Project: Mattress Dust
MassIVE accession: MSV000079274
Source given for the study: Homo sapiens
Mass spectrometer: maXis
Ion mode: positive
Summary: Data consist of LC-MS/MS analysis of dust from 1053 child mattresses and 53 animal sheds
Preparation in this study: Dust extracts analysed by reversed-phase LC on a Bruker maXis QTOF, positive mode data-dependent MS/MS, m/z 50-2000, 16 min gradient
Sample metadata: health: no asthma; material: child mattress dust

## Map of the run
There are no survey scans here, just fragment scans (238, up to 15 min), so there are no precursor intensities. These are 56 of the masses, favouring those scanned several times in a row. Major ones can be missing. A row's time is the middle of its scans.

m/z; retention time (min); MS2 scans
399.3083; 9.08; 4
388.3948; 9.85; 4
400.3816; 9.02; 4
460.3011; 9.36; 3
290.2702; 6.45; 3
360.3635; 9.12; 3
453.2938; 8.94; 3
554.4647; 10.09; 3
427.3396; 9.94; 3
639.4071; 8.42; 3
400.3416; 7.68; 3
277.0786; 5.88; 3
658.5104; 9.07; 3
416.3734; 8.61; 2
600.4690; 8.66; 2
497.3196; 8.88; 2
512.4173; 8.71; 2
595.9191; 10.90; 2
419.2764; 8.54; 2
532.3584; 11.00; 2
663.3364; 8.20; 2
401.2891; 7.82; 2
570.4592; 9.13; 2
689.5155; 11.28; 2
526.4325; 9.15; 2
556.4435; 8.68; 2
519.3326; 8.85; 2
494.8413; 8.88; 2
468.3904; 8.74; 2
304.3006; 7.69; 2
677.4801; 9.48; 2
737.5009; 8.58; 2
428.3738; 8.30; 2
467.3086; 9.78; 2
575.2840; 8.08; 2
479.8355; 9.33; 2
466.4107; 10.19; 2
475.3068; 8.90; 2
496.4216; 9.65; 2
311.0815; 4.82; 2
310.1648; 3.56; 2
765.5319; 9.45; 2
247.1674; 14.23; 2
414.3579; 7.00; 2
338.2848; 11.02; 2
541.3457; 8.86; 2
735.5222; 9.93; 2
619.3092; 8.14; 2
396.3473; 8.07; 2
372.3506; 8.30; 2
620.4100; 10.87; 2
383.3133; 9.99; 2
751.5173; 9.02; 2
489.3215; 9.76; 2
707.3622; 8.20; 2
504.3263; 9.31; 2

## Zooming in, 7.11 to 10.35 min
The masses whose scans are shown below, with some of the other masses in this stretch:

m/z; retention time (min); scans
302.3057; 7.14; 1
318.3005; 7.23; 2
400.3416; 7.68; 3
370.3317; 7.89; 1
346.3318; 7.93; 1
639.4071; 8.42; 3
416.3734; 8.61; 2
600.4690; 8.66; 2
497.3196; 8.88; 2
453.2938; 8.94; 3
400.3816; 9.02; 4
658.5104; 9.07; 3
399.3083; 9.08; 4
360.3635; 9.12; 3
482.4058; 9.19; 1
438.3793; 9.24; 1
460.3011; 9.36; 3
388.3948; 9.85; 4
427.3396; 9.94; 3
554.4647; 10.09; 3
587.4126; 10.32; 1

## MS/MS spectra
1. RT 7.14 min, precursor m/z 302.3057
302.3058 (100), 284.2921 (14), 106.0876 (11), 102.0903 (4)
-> The ion is C18H40NO2+. Confidence 1.00.
Annotated peaks:
- m/z 284.2921 C18H38NO+ loss of H2O
- m/z 302.3058 C18H40NO2+ precursor

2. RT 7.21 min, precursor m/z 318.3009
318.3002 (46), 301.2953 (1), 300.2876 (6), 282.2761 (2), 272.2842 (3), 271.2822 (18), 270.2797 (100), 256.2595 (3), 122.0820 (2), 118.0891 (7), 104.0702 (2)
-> The ion is C18H40NO3+. Confidence 0.99.
Annotated peaks:
- m/z 270.2797 C17H36NO+ loss of CH4O2
- m/z 300.2876 C18H38NO2+ loss of H2O
- m/z 318.3002 C18H40NO3+ precursor
Possible structures for C18H39NO3 [M+H]+ (probability):
- 27% N,N-bis(2-hydroxyethyl)tetradecan-1-amine oxide, CCCCCCCCCCCCCC[N+]([O-])(CCO)CCO
- 73% something else

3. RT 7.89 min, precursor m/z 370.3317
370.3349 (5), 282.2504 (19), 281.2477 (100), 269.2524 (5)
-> The ion is C22H44NO3+. Confidence 0.93.
Annotated peaks:
- m/z 281.2477 C18H33O2+ loss of C4H11NO
- m/z 370.3349 C22H44NO3+ precursor

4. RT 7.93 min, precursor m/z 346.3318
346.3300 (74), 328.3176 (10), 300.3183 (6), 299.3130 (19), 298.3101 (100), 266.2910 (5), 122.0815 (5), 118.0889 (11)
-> The ion is C20H44NO3+. Confidence 1.00. Class: Organonitrogen compounds.
Annotated peaks:
- m/z 122.0815 C4H12NO3+
- m/z 298.3101 C19H40NO+ loss of CH4O2
- m/z 328.3176 C20H42NO2+ loss of H2O
- m/z 346.3300 C20H44NO3+ precursor
Possible structures for C20H44NO3 [M]+ (probability):
- 18% CCCCCCCCCCCCCCCC[N+](O)(CCO)CCO (in silico)
- 82% something else

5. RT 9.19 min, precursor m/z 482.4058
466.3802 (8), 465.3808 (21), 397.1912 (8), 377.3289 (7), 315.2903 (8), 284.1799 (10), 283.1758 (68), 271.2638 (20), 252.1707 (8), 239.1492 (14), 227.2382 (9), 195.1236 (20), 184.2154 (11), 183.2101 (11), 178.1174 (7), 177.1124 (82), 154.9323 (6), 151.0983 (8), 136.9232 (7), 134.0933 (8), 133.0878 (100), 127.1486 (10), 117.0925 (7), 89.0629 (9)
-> The ion is C25H56NO7+. Confidence 0.93.
Annotated peaks:
- m/z 117.0925 C6H13O2+
- m/z 127.1486 C9H19+
- m/z 183.2101 C13H27+
- m/z 195.1236 C8H19O5+
- m/z 227.2382 C15H31O+
- m/z 239.1492 C10H23O6+
- m/z 283.1758 C12H27O7+
- m/z 465.3808 C25H53O7+ loss of NH3

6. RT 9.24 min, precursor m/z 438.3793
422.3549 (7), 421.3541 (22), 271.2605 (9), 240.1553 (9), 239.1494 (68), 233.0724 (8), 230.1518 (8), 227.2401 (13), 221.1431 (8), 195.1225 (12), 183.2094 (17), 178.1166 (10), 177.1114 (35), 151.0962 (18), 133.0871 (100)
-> Likely formula C23H48O6 ([M+NH4]+, ion C23H52NO6+). Confidence 0.95. Class: Organooxygen compounds.
Annotated peaks:
- m/z 151.0962 C6H15O4+
- m/z 183.2094 C13H27+
- m/z 195.1225 C8H19O5+
- m/z 239.1494 C10H23O6+
- m/z 421.3541 C23H49O6+ loss of NH3
Possible structures for C23H48O6 [M+NH4]+ (probability):
- 21% 2-[2-[2-[2-(2-tridecoxyethoxy)ethoxy]ethoxy]ethoxy]ethanol, CCCCCCCCCCCCCOCCOCCOCCOCCOCCO
- 79% something else

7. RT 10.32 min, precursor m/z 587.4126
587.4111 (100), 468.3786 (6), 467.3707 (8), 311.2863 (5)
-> Likely formula C30H60O9 ([M+Na]+, ion C30H60NaO9+). Another ion of the same compound would help confirm this. Confidence 0.91.

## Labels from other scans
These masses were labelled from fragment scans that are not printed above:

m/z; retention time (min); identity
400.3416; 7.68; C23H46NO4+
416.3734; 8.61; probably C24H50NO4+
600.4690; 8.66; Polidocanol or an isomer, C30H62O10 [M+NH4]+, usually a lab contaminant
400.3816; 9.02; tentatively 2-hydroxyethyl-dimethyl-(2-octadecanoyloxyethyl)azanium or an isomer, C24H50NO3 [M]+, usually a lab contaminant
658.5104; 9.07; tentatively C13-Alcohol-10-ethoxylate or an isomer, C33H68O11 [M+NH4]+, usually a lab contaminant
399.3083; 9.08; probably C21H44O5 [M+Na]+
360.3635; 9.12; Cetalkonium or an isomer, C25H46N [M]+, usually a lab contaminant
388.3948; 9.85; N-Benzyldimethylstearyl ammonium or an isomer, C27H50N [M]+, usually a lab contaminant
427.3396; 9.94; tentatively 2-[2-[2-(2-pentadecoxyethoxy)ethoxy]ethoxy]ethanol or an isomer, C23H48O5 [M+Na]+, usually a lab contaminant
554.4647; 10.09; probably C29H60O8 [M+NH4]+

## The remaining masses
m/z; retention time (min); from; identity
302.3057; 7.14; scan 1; C18H40NO2+
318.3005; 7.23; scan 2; C18H40NO3+
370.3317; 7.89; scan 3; C22H44NO3+
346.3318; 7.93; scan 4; C20H44NO3+
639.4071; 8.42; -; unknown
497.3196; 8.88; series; probably an ethoxylated polymer, in a series with steps of C2H4O
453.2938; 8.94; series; probably an ethoxylated polymer, in a series with steps of C2H4O
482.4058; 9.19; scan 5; C25H56NO7+
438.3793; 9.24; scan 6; probably C23H48O6 [M+NH4]+
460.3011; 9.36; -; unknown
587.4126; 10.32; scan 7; probably C30H60O9 [M+Na]+